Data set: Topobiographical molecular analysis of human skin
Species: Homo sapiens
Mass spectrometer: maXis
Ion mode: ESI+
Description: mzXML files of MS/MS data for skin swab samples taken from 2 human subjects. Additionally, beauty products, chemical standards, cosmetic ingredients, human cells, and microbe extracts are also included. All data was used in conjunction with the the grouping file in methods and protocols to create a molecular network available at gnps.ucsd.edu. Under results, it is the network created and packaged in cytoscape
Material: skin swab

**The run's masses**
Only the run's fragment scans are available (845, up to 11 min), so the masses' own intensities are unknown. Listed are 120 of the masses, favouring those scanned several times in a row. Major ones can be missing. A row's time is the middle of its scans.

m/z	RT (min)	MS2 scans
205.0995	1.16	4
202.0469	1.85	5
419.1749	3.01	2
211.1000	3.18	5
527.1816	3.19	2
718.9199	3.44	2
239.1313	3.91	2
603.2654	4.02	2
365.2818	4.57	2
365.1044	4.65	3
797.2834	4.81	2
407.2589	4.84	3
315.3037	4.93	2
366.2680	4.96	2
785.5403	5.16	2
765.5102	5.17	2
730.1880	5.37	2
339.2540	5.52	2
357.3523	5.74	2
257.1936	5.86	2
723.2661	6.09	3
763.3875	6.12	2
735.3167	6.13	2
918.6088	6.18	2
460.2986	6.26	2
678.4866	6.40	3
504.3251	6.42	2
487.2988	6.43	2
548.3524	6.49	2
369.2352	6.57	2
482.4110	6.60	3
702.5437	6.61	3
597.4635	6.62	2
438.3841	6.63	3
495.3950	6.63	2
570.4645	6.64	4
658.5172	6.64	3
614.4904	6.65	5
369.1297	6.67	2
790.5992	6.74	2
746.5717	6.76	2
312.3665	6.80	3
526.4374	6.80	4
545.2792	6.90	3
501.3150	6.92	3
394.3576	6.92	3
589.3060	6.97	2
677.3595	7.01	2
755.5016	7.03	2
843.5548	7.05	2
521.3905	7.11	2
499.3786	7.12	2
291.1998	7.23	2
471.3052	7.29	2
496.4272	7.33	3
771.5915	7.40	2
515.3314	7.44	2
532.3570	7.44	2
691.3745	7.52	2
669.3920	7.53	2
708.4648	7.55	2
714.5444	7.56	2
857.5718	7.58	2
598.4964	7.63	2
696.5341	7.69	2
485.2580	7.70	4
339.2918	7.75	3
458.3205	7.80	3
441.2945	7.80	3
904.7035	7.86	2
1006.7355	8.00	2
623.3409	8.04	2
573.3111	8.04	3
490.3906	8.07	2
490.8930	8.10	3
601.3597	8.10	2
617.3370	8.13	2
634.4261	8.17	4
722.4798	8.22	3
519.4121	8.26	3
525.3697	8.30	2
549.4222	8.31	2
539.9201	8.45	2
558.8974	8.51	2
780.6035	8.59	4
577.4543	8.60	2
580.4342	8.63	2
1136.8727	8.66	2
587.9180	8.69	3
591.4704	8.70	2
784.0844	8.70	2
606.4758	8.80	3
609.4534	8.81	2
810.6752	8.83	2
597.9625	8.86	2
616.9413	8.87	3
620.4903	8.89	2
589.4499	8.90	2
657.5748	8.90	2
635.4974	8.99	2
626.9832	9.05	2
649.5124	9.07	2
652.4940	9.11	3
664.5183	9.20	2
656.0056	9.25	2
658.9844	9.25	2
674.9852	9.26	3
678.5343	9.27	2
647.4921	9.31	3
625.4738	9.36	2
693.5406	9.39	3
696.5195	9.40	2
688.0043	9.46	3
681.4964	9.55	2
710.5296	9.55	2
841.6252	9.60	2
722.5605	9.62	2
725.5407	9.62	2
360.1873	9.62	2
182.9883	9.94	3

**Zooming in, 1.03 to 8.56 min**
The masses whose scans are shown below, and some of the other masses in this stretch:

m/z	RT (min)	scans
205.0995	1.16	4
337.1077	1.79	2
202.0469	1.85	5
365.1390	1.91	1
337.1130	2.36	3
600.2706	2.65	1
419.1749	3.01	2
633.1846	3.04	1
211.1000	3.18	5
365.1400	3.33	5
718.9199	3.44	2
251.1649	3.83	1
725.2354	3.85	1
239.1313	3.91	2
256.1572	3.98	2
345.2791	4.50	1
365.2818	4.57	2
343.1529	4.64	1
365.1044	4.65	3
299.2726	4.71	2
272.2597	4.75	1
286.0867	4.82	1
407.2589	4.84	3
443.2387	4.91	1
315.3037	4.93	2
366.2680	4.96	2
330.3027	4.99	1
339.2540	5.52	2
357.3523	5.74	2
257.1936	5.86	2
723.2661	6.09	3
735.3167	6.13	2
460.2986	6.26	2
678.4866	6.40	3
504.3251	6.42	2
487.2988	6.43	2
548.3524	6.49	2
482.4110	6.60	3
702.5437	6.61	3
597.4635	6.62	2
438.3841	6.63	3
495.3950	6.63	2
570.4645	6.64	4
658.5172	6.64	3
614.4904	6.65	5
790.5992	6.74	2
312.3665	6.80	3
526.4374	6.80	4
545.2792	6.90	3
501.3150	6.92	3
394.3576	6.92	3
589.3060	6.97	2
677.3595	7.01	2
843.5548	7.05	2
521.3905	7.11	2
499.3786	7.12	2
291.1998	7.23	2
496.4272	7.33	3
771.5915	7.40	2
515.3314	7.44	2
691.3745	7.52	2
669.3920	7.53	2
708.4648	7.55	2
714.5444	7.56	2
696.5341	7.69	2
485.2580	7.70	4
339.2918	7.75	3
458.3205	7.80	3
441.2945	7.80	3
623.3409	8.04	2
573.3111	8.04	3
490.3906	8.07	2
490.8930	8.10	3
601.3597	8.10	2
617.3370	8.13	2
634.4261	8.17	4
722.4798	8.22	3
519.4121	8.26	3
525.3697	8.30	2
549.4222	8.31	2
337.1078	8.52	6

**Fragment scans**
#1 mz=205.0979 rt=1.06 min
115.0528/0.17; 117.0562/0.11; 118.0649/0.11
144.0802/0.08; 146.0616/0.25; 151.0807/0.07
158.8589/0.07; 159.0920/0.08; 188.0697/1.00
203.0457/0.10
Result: Tentatively Tryptophan, NC(Cc1c[nH]c2ccccc12)C(=O)O (C11H12N2O2, [M+H]+). Confidence 0.64.
Peak formulas, by exact mass: m/z 115.0528 C9H7+ loss of C2H6N2O2; m/z 118.0649 C8H8N+ loss of C3H5NO2; m/z 144.0802 C10H10N+ loss of CH3NO2; m/z 159.0920 C10H11N2+ loss of CH2O2; m/z 188.0697 C11H10NO2+ loss of NH3
Candidates for C11H12N2O2 [M+H]+, with the chance of each: 0.64 Tryptophan, NC(Cc1c[nH]c2ccccc12)C(=O)O; 0.36 not listed

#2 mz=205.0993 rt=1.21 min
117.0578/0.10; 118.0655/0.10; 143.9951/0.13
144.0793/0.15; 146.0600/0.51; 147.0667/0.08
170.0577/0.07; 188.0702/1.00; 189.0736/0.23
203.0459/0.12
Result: Likely Tryptophan, NC(Cc1c[nH]c2ccccc12)C(=O)O (C11H12N2O2, [M+H]+). Confidence 0.81. Likely class: Indoles and derivatives.
Peak formulas, by exact mass: m/z 118.0655 C8H8N+ (*c1c[nH]c2ccccc12); m/z 144.0793 C10H10N+ loss of CH3NO2; m/z 146.0600 C9H8NO+ loss of C2H5NO; m/z 170.0577 C11H8NO+ loss of H2O + NH3; m/z 188.0702 C11H10NO2+ loss of NH3
Candidates for C11H12N2O2 [M+H]+, with the chance of each: 0.81 Tryptophan, NC(Cc1c[nH]c2ccccc12)C(=O)O; 0.19 not listed

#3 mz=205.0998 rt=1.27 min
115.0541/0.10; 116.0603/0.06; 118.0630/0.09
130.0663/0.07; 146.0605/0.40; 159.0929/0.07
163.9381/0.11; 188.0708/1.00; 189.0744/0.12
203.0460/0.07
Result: Likely Tryptophan, NC(Cc1c[nH]c2ccccc12)C(=O)O (C11H12N2O2, [M+H]+). Confidence 0.78. Likely class: Indoles and derivatives.
Peak formulas, by exact mass: m/z 115.0541 C9H7+ loss of C2H6N2O2; m/z 118.0630 C8H8N+ (*c1c[nH]c2ccccc12); m/z 146.0605 C9H8NO+ loss of C2H5NO; m/z 188.0708 C11H10NO2+ loss of NH3
Candidates for C11H12N2O2 [M+H]+, with the chance of each: 0.78 Tryptophan, NC(Cc1c[nH]c2ccccc12)C(=O)O; 0.22 not listed

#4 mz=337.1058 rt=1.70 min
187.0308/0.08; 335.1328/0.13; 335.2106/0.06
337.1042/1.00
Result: Tentative composition C18H18NaO5+. Another ion of the same compound would help confirm this.

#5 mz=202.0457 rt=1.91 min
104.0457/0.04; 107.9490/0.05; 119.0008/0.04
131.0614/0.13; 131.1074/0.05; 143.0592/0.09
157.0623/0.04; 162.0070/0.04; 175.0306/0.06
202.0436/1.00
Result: Tentatively Thiabendazole, c1ccc2[nH]c(-c3cscn3)nc2c1 or a related isomer (C10H7N3S, [M+H]+).

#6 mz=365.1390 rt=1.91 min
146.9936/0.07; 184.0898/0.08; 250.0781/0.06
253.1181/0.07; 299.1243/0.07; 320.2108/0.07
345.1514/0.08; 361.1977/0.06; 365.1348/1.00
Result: The ion is C20H22NaO5+. Another ion of the same compound would help confirm this.

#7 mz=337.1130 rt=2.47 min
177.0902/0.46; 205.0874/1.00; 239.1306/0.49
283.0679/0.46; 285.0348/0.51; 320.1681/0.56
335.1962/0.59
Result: Tentatively Firocoxib, CC1(C)OC(=O)C(OCC2CC2)=C1c1ccc(S(C)(=O)=O)cc1 (C17H20O5S, [M+H]+).

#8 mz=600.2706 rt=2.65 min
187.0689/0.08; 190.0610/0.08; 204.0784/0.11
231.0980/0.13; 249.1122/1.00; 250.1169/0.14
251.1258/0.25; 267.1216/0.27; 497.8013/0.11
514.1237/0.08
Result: Tentatively Lyoniresinol 9'-glucoside, COc1cc(C2c3c(cc(OC)c(O)c3OC)CC(CO)C2COC2OC(CO)C(O)C(O)C2O)cc(OC)c1O or a related isomer (C28H38O13, [M+NH4]+). Confidence 0.56. Likely class: Lignan glycosides.
Peak formulas, by exact mass: m/z 204.0784 C15H10N+; m/z 231.0980 C14H15O3+; m/z 249.1122 C14H17O4+; m/z 251.1258 C14H19O4+; m/z 267.1216 C14H19O5+

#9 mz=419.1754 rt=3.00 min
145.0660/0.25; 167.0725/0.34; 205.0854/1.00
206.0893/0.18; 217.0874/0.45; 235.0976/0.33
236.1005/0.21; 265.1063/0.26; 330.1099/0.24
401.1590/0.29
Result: Likely metal adduct ion. Confidence 0.55.

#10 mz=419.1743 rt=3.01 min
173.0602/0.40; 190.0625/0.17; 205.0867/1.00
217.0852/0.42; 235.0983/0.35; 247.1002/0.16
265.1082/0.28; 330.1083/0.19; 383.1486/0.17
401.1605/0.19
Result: Likely metal adduct ion. Confidence 0.55.

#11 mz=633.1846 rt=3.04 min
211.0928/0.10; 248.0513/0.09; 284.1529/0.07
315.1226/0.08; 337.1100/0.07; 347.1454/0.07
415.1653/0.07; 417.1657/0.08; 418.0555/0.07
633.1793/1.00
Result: Likely Hesperidin, COc1ccc(C2CC(=O)c3c(O)cc(OC4OC(COC5OC(C)C(O)C(O)C5O)C(O)C(O)C4O)cc3O2)cc1O or a close isomer (C28H34O15, [M+Na]+). Another ion of the same compound would help confirm this. Confidence 0.77.
Peak formulas, by exact mass: m/z 315.1226 C18H19O5+; m/z 633.1793 C28H34NaO15+ precursor

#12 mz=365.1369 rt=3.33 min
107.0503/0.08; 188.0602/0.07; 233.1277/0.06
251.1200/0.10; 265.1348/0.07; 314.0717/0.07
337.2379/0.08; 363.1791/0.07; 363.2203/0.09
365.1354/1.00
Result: The ion is C20H22NaO5+. Another ion of the same compound would help confirm this.

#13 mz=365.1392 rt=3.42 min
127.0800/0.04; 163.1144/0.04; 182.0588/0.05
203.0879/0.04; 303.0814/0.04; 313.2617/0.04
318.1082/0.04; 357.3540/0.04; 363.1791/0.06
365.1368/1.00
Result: Tentative composition C20H22NaO5+. Another ion of the same compound would help confirm this.

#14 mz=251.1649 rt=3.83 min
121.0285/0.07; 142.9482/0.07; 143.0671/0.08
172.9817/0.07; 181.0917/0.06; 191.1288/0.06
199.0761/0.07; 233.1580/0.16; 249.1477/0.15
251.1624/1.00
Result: Tentative composition C15H23O3+. A better scan would help confirm this.

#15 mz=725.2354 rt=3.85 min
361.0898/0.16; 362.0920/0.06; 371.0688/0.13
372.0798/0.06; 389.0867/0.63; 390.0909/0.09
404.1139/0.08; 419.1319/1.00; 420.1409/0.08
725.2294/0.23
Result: Tentative composition C33H41O18+. Confidence 0.58.
Peak formulas, by exact mass: m/z 361.0898 C18H17O8+; m/z 419.1319 C21H23O9+; m/z 725.2294 C33H41O18+ precursor
Candidates for C33H40O18 [M+H]+, with the chance of each: 0.22 Natsudaidain 3-(4-O-3-hydroxy-3-methylglutaroylglucoside), COc1ccc(-c2oc3c(OC)c(OC)c(OC)c(OC)c3c(=O)c2OC2OC(CO)C(OC(=O)CC(C)(O)CC(=O)O)C(O)C2O)cc1OC; 0.06 COc1ccc(-c2oc3c(OC)c(OC)c(OC)c(OC)c3c(=O)c2OC2OC(COC(=O)CC(C)(O)CC(=O)O)C(O)C(O)C2O)cc1OC; 0.72 not listed

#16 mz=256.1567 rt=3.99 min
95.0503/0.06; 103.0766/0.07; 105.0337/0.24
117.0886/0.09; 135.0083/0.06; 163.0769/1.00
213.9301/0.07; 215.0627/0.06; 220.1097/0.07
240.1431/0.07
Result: Likely formula C13H18O4 ([M+NH4]+, ion C13H22NO4+).

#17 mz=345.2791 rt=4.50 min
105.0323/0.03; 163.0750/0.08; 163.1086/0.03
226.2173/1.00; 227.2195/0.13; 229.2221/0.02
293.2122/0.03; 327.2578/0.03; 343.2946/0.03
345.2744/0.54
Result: Likely CCCCCCCCCCCC(=O)NCCN(CCO)CC(=O)O or a close isomer (C18H36N2O4, [M+H]+). Confidence 0.74.
Peak formulas, by exact mass: m/z 163.0750 C10H11O2+; m/z 226.2173 C14H28NO+; m/z 345.2744 C18H37N2O4+ precursor

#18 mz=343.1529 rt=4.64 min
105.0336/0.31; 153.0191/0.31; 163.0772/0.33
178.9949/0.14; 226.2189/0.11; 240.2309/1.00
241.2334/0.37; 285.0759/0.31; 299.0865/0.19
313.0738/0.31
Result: Tentative composition C20H23O5+. A better scan would help confirm this.

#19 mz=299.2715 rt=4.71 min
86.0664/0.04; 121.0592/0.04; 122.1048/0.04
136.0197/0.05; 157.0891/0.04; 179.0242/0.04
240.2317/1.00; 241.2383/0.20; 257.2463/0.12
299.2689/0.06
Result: Tentative composition C17H35N2O2+. A better scan would help confirm this. Confidence 0.68.
Peak formulas, by exact mass: m/z 240.2317 C15H30NO+ loss of C2H5NO; m/z 257.2463 C16H33O2+ loss of CH2N2; m/z 299.2689 C17H35N2O2+ precursor

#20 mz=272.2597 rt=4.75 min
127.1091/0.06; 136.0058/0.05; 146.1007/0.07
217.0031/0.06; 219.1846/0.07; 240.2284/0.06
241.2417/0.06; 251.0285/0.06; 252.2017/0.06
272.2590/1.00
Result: The ion is C16H34NO2+. A better scan would help confirm this.

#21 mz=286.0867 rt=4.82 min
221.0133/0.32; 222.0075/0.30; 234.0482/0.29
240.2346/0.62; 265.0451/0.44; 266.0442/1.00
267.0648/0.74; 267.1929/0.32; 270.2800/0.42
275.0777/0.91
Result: Tentative composition C16H13FNO3+. A better scan would help confirm this. Some main peaks are unassigned, so the spectrum may be mixed.

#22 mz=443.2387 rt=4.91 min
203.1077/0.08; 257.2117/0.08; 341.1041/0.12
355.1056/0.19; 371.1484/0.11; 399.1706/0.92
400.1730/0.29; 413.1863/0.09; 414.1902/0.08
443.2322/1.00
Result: Tentative composition C28H31N2O3+. Confidence 0.34.
Peak formulas, by exact mass: m/z 203.1077 C13H15O2+; m/z 399.1706 C25H23N2O3+ loss of C3H8; m/z 413.1863 C26H25N2O3+ loss of C2H6; m/z 443.2322 C28H31N2O3+ precursor

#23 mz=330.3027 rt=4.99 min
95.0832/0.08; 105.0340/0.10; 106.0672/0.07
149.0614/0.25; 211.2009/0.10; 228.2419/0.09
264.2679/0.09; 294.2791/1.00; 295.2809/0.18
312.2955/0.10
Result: Tentative composition C19H40NO3+. Confidence 0.71.
Peak formulas, by exact mass: m/z 95.0832 C7H11+; m/z 264.2679 C18H34N+; m/z 294.2791 C19H36NO+ loss of 2 H2O
Candidates for C19H39NO3 [M+H]+, with the chance of each: 0.04 methyl 2-amino-3-hydroxyoctadecanoate, CCCCCCCCCCCCCCCC(O)C(N)C(=O)OC; 0.03 3,4-dihydroxy-N-pentadecylbutanamide, CCCCCCCCCCCCCCCNC(=O)CC(O)CO; 0.03 CCCCCCCCCCCCCCC(O)CC(=O)NCCO (in silico); 0.90 not listed

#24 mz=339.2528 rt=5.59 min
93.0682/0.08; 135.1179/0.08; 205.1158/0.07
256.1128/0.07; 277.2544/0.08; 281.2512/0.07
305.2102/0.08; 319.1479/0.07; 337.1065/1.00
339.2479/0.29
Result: Tentative composition C18H36NaO4+. A better scan would help confirm this. Some main peaks are unassigned, so the spectrum may be mixed.

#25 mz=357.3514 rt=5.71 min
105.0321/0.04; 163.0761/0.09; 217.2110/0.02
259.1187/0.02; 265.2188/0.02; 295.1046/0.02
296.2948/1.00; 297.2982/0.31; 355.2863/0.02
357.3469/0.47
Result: Tentatively 3-(hexadecanoylamino)-N,N-dimethylpropan-1-amine oxide, CCCCCCCCCCCCCCCC(=O)NCCC[N+](C)(C)[O-] or a related isomer (C21H44N2O2, [M+H]+). Confidence 0.61. Likely class: Fatty Acyls.
Peak formulas, by exact mass: m/z 296.2948 C19H38NO+ loss of C2H7NO; m/z 357.3469 C21H45N2O2+ precursor

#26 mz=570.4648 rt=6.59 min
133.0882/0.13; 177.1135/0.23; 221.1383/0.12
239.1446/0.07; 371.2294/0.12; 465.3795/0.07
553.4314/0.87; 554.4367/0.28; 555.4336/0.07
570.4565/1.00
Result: Tentative composition C29H64NO9+. Confidence 0.62.
Peak formulas, by exact mass: m/z 221.1383 C10H21O5+; m/z 371.2294 C16H35O9+; m/z 465.3795 C25H53O7+; m/z 553.4314 C29H61O9+ loss of NH3

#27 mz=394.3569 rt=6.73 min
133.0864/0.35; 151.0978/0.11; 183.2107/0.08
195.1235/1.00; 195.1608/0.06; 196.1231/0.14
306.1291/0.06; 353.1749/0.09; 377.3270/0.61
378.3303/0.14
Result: Likely formula C21H44O5 ([M+NH4]+, ion C21H48NO5+). Confidence 0.77.
Peak formulas, by exact mass: m/z 183.2107 C13H27+; m/z 195.1235 C8H19O5+; m/z 377.3270 C21H45O5+ loss of NH3
Candidates for C21H44O5 [M+NH4]+, with the chance of each: 0.10 2-[2-[2-(2-tridecoxyethoxy)ethoxy]ethoxy]ethanol, CCCCCCCCCCCCCOCCOCCOCCOCCO; 0.90 not listed

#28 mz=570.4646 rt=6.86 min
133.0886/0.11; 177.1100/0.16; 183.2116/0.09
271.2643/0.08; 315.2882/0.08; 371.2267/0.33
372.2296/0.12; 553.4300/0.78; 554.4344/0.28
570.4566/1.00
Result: Tentative composition C29H64NO9+. Confidence 0.62.
Peak formulas, by exact mass: m/z 177.1100 C8H17O4+; m/z 183.2116 C13H27+; m/z 271.2643 C17H35O2+; m/z 371.2267 C16H35O9+; m/z 553.4300 C29H61O9+ loss of NH3; m/z 570.4566 C29H64NO9+ precursor
Candidates for C29H60O9 [M+NH4]+, with the chance of each: 0.28 CCCCCCCCCCCCCOCCOCCOCCOCCOCCOCCOCCOCCO; 0.04 CC(C)CCCCCCCCCCOCCOCCOCCOCCOCCOCCOCCOCCO; 0.68 not listed

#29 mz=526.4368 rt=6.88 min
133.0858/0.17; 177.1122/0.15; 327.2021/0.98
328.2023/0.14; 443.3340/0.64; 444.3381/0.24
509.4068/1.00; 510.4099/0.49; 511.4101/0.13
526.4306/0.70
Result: Likely formula C27H56O8 ([M+NH4]+, ion C27H60NO8+). Confidence 0.83. Likely class: Organooxygen compounds.
Peak formulas, by exact mass: m/z 327.2021 C14H31O8+; m/z 509.4068 C27H57O8+ loss of NH3; m/z 526.4306 C27H60NO8+ precursor
Candidates for C27H56O8 [M+NH4]+, with the chance of each: 0.21 CCCCCCCCCCCCCOCCOCCOCCOCCOCCOCCOCCO; 0.16 CC(C)CCCCCCCCCCOCCOCCOCCOCCOCCOCCOCCO; 0.63 not listed

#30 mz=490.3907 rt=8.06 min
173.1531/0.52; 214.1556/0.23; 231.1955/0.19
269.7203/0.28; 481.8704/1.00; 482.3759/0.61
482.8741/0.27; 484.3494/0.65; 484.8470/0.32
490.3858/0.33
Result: Tentative composition C30H52NO4+. A better scan would help confirm this. Some main peaks are unassigned, so the spectrum may be mixed.

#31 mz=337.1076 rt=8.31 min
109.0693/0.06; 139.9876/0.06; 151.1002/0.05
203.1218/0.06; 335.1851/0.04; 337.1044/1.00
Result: Tentative composition C18H18NaO5+. Another ion of the same compound would help confirm this.

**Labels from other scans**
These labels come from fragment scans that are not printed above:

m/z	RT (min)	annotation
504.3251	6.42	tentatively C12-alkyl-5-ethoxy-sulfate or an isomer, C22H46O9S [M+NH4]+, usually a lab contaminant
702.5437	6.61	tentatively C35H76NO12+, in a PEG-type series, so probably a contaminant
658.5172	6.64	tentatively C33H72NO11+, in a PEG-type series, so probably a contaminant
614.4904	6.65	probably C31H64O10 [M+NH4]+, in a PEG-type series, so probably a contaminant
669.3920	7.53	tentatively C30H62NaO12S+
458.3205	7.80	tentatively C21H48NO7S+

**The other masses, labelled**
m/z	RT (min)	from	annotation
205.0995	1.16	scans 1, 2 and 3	likely Tryptophan, C11H12N2O2 [M+H]+
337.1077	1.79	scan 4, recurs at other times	tentatively C18H18NaO5+ (perhaps background, or a peak's tail)
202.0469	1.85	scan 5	tentatively Thiabendazole or an isomer, C10H7N3S [M+H]+
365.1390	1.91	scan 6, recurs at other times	probably C20H22NaO5+ (perhaps background, or a peak's tail)
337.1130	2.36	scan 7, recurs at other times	tentatively Firocoxib, C17H20O5S [M+H]+ (perhaps background, or a peak's tail)
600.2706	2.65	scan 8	tentatively Lyoniresinol 9'-glucoside or an isomer, C28H38O13 [M+NH4]+
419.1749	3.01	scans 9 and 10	probably a metal adduct ion
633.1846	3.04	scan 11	likely Hesperidin or an isomer, C28H34O15 [M+Na]+
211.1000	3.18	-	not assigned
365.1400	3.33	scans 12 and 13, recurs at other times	probably C20H22NaO5+ (perhaps background, or a peak's tail)
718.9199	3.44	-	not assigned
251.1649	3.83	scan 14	tentatively C15H23O3+
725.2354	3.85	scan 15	tentatively C33H41O18+
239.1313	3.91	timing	probably [M+H]+ of the molecule that gives 256.1572 (C13H18O4)
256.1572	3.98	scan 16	probably C13H18O4 [M+NH4]+
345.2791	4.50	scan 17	likely CCCCCCCCCCCC(=O)NCCN(CCO)CC(=O)O or an isomer, C18H36N2O4 [M+H]+, usually a lab contaminant
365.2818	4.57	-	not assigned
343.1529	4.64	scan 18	tentatively C20H23O5+
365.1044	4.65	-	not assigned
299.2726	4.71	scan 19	tentatively C17H35N2O2+
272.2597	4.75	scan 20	probably C16H34NO2+
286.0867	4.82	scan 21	tentatively C16H13FNO3+ (the spectrum may be mixed)
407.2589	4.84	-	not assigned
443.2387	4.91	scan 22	tentatively C28H31N2O3+
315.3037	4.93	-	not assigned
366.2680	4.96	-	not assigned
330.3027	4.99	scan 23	tentatively C19H40NO3+
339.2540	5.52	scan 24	tentatively C18H36NaO4+ (the spectrum may be mixed)
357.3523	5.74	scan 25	tentatively 3-(hexadecanoylamino)-N,N-dimethylpropan-1-amine oxide or an isomer, C21H44N2O2 [M+H]+, usually a lab contaminant
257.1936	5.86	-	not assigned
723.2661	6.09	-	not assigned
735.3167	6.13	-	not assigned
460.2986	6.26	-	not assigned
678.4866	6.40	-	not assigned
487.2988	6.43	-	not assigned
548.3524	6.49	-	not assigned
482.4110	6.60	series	probably a PEG-type polymer or detergent, one of a series with steps of C2H4O
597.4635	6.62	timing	probably [M+H]+ of the molecule that gives 614.4904 (C31H64O10), in a PEG-type series, so probably a contaminant
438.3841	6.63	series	probably a PEG-type polymer or detergent, one of a series with steps of C2H4O
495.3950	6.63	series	probably a PEG-type polymer or detergent, one of a series with steps of C2H4O
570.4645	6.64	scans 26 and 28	tentatively C29H64NO9+, in a PEG-type series, so probably a contaminant
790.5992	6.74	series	probably a PEG-type polymer or detergent, one of a series with steps of C2H4O
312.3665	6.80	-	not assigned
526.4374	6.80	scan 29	probably C27H56O8 [M+NH4]+, in a PEG-type series, so probably a contaminant
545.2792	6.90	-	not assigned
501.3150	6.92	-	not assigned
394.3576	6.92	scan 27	probably C21H44O5 [M+NH4]+, in a PEG-type series, so probably a contaminant
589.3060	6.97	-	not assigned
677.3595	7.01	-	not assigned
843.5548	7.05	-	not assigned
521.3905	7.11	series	probably a PEG-type polymer or detergent, one of a series with steps of C2H4O
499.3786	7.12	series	probably a PEG-type polymer or detergent, one of a series with steps of C2H4O
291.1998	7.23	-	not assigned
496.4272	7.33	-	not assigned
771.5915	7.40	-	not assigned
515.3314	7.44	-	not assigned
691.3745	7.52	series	probably a PEG-type polymer or detergent, one of a series with steps of C2H4O
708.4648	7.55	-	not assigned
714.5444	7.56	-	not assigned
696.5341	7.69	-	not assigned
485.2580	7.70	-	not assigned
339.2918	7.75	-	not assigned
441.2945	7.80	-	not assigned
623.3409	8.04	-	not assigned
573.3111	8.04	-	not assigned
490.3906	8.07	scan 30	tentatively C30H52NO4+ (the spectrum may be mixed)
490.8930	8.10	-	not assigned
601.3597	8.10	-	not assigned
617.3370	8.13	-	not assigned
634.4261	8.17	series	probably a PEG-type polymer or detergent, one of a series with steps of C2H4O
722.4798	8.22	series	probably a PEG-type polymer or detergent, one of a series with steps of C2H4O
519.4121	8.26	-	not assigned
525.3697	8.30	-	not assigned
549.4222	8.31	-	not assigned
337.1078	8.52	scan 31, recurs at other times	tentatively C18H18NaO5+ (perhaps background, or a peak's tail)

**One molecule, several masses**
- At 3.98 min, 2 masses probably come from one molecule, C13H18O4: 256.1572 [M+NH4]+ and 239.1313 [M+H]+.
- At 6.65 min, 2 masses probably come from one molecule, C31H64O10, in a PEG-type series, so probably a contaminant: 614.4904 [M+NH4]+ and 597.4635 [M+H]+.